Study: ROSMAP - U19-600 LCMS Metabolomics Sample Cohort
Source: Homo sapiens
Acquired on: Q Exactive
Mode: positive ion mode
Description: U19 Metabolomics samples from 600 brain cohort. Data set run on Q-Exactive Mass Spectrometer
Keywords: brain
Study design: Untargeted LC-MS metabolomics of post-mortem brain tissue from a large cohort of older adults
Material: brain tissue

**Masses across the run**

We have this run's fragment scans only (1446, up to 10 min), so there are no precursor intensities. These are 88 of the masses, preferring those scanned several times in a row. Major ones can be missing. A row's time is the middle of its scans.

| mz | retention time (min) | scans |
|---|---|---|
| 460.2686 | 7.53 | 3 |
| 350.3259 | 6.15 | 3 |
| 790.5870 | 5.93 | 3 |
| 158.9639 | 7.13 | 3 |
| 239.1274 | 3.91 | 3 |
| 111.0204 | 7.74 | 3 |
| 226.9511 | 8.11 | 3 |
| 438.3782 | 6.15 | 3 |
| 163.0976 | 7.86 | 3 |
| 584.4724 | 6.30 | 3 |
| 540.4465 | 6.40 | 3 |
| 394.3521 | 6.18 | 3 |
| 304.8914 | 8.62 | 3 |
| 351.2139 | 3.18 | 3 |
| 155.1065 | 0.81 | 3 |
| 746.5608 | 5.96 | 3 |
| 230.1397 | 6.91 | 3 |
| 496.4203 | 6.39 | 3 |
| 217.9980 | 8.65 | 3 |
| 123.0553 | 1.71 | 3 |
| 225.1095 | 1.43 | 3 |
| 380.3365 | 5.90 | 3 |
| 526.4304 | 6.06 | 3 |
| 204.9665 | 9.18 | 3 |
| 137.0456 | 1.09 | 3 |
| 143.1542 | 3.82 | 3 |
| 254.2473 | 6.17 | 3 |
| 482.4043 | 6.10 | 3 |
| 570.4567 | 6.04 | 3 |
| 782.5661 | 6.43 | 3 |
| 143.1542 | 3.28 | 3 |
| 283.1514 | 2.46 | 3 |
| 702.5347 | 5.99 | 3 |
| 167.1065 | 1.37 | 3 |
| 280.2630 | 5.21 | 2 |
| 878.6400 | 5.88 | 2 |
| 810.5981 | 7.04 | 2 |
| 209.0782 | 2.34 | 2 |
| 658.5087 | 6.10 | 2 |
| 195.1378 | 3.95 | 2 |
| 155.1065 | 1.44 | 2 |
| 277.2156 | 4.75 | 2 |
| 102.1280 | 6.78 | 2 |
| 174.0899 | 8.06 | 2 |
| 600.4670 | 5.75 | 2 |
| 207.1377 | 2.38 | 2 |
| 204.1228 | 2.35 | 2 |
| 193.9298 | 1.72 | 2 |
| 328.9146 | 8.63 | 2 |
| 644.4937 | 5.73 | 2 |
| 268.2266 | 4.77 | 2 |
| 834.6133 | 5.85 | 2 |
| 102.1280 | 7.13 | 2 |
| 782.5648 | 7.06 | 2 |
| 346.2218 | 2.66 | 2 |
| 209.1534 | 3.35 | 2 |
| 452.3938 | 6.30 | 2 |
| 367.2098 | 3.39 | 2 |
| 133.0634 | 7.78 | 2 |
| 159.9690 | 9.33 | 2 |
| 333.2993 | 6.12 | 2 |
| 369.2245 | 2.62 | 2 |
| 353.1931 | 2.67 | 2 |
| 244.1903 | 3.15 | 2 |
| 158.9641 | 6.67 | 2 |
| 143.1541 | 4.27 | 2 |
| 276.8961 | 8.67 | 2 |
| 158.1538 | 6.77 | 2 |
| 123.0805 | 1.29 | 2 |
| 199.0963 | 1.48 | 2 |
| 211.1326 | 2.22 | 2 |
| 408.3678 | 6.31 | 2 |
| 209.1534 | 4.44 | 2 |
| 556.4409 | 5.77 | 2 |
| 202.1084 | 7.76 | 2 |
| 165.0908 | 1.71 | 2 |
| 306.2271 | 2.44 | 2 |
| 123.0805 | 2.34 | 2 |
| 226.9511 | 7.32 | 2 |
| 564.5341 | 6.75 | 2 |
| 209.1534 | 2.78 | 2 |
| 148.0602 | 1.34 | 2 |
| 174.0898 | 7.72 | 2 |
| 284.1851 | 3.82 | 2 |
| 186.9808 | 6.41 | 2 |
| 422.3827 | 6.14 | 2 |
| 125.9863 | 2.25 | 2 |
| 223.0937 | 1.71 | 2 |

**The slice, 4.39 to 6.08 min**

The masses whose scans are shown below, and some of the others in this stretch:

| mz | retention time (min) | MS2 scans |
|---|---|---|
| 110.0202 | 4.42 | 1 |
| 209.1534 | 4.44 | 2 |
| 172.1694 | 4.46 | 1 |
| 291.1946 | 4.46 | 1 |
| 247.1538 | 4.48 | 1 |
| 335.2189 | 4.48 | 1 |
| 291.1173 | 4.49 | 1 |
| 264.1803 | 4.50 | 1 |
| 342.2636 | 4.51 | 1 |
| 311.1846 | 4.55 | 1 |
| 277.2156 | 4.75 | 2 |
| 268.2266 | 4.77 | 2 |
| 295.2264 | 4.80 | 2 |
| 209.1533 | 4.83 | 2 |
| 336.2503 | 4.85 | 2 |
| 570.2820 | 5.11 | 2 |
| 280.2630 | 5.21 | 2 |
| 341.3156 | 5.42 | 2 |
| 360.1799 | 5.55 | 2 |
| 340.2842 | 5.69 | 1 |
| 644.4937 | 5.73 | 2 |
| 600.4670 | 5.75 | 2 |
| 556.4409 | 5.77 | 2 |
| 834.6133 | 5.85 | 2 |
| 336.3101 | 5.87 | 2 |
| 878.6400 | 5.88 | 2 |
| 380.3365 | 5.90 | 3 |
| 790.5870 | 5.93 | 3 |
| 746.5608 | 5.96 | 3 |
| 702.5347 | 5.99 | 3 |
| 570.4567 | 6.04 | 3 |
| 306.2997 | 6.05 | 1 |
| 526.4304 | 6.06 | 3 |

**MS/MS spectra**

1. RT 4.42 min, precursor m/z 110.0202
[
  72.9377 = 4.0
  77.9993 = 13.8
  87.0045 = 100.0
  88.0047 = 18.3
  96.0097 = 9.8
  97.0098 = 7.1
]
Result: Likely inorganic or metal-containing ion. This scan alone may not settle the call.

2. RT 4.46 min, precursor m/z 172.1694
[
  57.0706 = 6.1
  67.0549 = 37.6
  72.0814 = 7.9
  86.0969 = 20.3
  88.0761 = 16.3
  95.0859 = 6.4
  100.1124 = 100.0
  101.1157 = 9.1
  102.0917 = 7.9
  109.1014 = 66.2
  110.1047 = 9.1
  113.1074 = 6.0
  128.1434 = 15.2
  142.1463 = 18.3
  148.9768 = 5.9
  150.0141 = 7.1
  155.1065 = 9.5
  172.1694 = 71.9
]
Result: Likely formula C10H21NO ([M+H]+, ion C10H22NO+).
Fragment ions:
- 172.1694 = precursor
- 128.1434 = C8H18N+ (loss of C2H4O)
- 109.1014 = C8H13+
- 102.0917 = C5H12NO+ (loss of C5H10)
- 100.1124 = C6H14N+ (loss of C4H8O)
- 95.0859 = C7H11+
- 88.0761 = C4H10NO+ (loss of C6H12)
- 86.0969 = C5H12N+ (loss of C5H10O)
- 72.0814 = C4H10N+
- 67.0549 = C5H7+
- 57.0706 = C4H9+

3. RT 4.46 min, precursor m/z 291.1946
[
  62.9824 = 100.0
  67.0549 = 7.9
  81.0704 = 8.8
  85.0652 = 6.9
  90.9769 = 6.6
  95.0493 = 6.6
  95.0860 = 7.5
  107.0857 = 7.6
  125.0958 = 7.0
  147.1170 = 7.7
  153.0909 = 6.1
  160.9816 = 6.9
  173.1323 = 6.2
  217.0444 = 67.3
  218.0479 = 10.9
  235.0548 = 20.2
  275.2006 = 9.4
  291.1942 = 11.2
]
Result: The ion is C18H27O3+. This scan alone may not settle the call.

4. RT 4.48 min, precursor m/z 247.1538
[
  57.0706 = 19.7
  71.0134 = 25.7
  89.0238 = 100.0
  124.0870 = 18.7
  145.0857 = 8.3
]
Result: Tentatively dibutyl (s)-malate, CCCCOC(=O)CC(O)C(=O)OCCCC (C12H22O5, [M+H]+). Likely class: Hydroxy acids and derivatives.
Fragment ions:
- 145.0857 = C7H13O3+
- 89.0238 = C3H5O3+
- 71.0134 = C3H3O2+
- 57.0706 = C4H9+
Chance of each structure for C12H22O5 [M+H]+:
- dibutyl (s)-malate, CCCCOC(=O)CC(O)C(=O)OCCCC: 0.67
- none of these: 0.33

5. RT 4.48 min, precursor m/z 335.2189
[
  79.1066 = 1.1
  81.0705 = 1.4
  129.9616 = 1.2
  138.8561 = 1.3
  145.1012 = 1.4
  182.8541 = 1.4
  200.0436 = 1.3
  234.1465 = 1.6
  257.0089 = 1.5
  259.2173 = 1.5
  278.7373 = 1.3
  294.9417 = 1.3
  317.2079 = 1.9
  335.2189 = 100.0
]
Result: The ion is C18H32NaO4+. Another ion of the same compound would help confirm this.

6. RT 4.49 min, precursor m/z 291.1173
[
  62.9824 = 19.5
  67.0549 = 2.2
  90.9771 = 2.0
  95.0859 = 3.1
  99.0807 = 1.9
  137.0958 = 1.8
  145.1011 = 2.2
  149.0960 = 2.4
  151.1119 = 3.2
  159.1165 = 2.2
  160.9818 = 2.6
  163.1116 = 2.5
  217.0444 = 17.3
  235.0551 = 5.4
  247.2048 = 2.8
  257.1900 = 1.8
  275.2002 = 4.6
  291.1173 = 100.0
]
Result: Appears at about the same time as scan 4, and the two masses fit one molecule, C12H22O5, as [M+H]+ there and [M+2Na-H]+ here. From this scan alone: Neutral losses: C4H8 to 235.0551. Fragments with one fitting formula: 163.1116 C11H15O+, 151.1119 C10H15O+, 149.0960 C10H13O+, 145.1011 C11H13+, 99.0807 C6H11O+, 95.0859 C7H11+. No formula scored well. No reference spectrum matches.

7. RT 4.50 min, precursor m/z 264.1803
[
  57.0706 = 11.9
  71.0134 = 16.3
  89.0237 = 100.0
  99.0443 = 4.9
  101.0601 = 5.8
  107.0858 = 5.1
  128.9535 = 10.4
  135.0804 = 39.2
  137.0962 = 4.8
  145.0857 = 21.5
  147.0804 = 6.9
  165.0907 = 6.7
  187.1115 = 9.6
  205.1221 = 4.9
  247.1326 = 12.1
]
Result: Appears at about the same time as scan 4, and the two masses fit one molecule, C12H22O5, as [M+H]+ there and [M+NH4]+ here. Tentatively dibutyl (s)-malate, CCCCOC(=O)CC(O)C(=O)OCCCC (C12H22O5, [M+NH4]+).
Fragment ions:
- 165.0907 = C10H13O2+
- 147.0804 = C10H11O+
- 145.0857 = C7H13O3+
- 137.0962 = C9H13O+
- 135.0804 = C9H11O+
- 107.0858 = C8H11+
- 101.0601 = C5H9O2+
- 99.0443 = C5H7O2+
- 89.0237 = C3H5O3+
- 71.0134 = C3H3O2+
- 57.0706 = C4H9+
Chance of each structure for C12H22O5 [M+NH4]+:
- dibutyl (s)-malate, CCCCOC(=O)CC(O)C(=O)OCCCC: 0.68
- none of these: 0.32

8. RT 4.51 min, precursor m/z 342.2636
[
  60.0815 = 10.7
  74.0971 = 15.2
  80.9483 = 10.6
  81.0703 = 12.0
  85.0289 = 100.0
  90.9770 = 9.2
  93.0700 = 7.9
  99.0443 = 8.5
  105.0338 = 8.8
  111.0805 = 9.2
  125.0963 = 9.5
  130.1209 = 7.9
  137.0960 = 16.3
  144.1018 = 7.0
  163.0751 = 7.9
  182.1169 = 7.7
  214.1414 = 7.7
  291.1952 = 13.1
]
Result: The ion is C19H36NO4+. Likely class: Fatty Acyls.
Fragment ions:
- 182.1169 = C10H16NO2+
- 163.0751 = C10H11O2+
- 144.1018 = C7H14NO2+
- 137.0960 = C9H13O+
- 125.0963 = C8H13O+
- 111.0805 = C7H11O+
- 105.0338 = C7H5O+
- 99.0443 = C5H7O2+
- 93.0700 = C7H9+
- 85.0289 = C4H5O2+
- 81.0703 = C6H9+
- 74.0971 = C4H12N+
- 60.0815 = C3H10N+

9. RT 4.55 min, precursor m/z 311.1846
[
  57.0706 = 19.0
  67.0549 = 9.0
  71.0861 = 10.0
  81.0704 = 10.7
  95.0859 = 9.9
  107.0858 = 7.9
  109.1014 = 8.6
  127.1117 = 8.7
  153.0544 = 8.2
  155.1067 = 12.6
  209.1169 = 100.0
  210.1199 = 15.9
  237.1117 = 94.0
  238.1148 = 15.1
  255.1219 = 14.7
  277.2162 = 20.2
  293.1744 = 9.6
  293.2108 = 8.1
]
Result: Likely formula C17H26O5 ([M+H]+, ion C17H27O5+).
Fragment ions:
- 293.1744 = C17H25O4+ (loss of H2O)
- 237.1117 = C13H17O4+ (loss of C4H10O)
- 209.1169 = C12H17O3+
- 155.1067 = C9H15O2+
- 153.0544 = C8H9O3+
- 127.1117 = C8H15O+
- 109.1014 = C8H13+
- 107.0858 = C8H11+
- 95.0859 = C7H11+
- 81.0704 = C6H9+
- 71.0861 = C5H11+
- 67.0549 = C5H7+
- 57.0706 = C4H9+

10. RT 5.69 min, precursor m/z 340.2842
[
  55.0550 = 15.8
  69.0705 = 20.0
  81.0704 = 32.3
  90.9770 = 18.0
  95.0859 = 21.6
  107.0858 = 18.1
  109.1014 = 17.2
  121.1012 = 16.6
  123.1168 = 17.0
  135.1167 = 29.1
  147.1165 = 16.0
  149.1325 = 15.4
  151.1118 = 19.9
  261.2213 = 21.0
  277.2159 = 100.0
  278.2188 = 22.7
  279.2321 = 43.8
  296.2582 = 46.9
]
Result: The ion is C20H38NO3+.
Fragment ions:
- 296.2582 = C18H34NO2+ (loss of C2H4O)
- 279.2321 = C18H31O2+ (loss of C2H7NO)
- 277.2159 = C18H29O2+
- 261.2213 = C18H29O+
- 151.1118 = C10H15O+
- 149.1325 = C11H17+
- 147.1165 = C11H15+
- 135.1167 = C10H15+
- 123.1168 = C9H15+
- 121.1012 = C9H13+
- 109.1014 = C8H13+
- 107.0858 = C8H11+
- 95.0859 = C7H11+
- 81.0704 = C6H9+
- 69.0705 = C5H9+
- 55.0550 = C4H7+

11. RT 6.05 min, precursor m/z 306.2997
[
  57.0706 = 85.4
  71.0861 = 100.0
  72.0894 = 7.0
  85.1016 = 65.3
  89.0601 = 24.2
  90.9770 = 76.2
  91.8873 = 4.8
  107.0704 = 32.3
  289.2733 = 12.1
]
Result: Likely formula C17H36O3 ([M+NH4]+, ion C17H40NO3+). Likely class: Organooxygen compounds.
Fragment ions:
- 289.2733 = C17H37O3+ (loss of NH3)
- 107.0704 = C4H11O3+
- 85.1016 = C6H13+
- 71.0861 = C5H11+
- 57.0706 = C4H9+
Chance of each structure for C17H36O3 [M+NH4]+:
- 2-[2-(11-methyldodecoxy)ethoxy]ethanol, CC(C)CCCCCCCCCCOCCOCCO: 0.07
- 2-(2-tridecoxyethoxy)ethanol, CCCCCCCCCCCCCOCCOCCO: 0.06
- none of these: 0.87

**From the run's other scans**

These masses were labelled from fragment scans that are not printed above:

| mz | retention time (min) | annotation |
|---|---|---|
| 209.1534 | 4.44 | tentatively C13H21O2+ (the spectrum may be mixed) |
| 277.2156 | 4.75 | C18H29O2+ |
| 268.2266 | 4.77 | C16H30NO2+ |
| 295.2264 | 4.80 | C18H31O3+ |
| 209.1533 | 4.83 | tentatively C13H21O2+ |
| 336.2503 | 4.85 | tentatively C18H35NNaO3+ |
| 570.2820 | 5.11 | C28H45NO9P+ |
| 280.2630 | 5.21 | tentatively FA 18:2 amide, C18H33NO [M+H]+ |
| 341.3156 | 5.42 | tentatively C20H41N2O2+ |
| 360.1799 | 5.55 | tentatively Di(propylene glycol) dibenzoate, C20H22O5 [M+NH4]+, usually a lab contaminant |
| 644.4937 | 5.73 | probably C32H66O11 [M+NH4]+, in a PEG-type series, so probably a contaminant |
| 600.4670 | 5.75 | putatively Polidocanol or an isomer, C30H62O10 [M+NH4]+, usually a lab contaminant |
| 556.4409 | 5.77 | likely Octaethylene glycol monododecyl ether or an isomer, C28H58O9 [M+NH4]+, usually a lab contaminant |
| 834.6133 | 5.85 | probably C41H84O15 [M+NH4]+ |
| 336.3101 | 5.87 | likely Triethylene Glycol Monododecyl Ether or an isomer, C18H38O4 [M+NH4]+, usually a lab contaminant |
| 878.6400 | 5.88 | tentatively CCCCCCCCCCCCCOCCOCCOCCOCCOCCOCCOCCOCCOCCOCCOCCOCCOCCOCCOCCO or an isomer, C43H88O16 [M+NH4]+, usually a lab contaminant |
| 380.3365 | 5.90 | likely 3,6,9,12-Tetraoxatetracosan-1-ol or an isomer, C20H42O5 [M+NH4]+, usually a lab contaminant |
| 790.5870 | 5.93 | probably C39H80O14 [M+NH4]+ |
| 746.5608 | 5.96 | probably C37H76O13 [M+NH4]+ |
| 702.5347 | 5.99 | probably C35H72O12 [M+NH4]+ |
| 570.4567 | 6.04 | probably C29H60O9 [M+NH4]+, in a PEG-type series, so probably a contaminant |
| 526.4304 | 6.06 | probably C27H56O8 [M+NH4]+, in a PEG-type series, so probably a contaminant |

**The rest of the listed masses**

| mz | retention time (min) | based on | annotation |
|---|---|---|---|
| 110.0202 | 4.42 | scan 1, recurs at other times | probably an inorganic or metal-containing ion (perhaps background, or a peak's tail) |
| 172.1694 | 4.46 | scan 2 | probably C10H21NO [M+H]+ |
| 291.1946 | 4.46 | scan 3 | probably C18H27O3+ |
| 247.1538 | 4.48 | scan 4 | tentatively dibutyl (s)-malate, C12H22O5 [M+H]+, usually a lab contaminant |
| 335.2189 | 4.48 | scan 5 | probably C18H32NaO4+ |
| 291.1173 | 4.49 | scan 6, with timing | probably [M+2Na-H]+ of the molecule that gives 247.1538 (tentatively dibutyl (s)-malate), usually a lab contaminant |
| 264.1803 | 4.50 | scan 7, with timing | probably [M+NH4]+ of the molecule that gives 247.1538 (tentatively dibutyl (s)-malate), usually a lab contaminant |
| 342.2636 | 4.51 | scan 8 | C19H36NO4+ |
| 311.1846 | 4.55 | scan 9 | probably C17H26O5 [M+H]+ |
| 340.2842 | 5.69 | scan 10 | C20H38NO3+ |
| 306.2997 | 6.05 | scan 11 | probably C17H36O3 [M+NH4]+, in a PEG-type series, so probably a contaminant |

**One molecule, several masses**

- At 4.48 min, 3 masses probably come from one molecule, tentatively dibutyl (s)-malate (C12H22O5), usually a lab contaminant: 247.1538 [M+H]+, 264.1803 [M+NH4]+ and 291.1173 [M+2Na-H]+.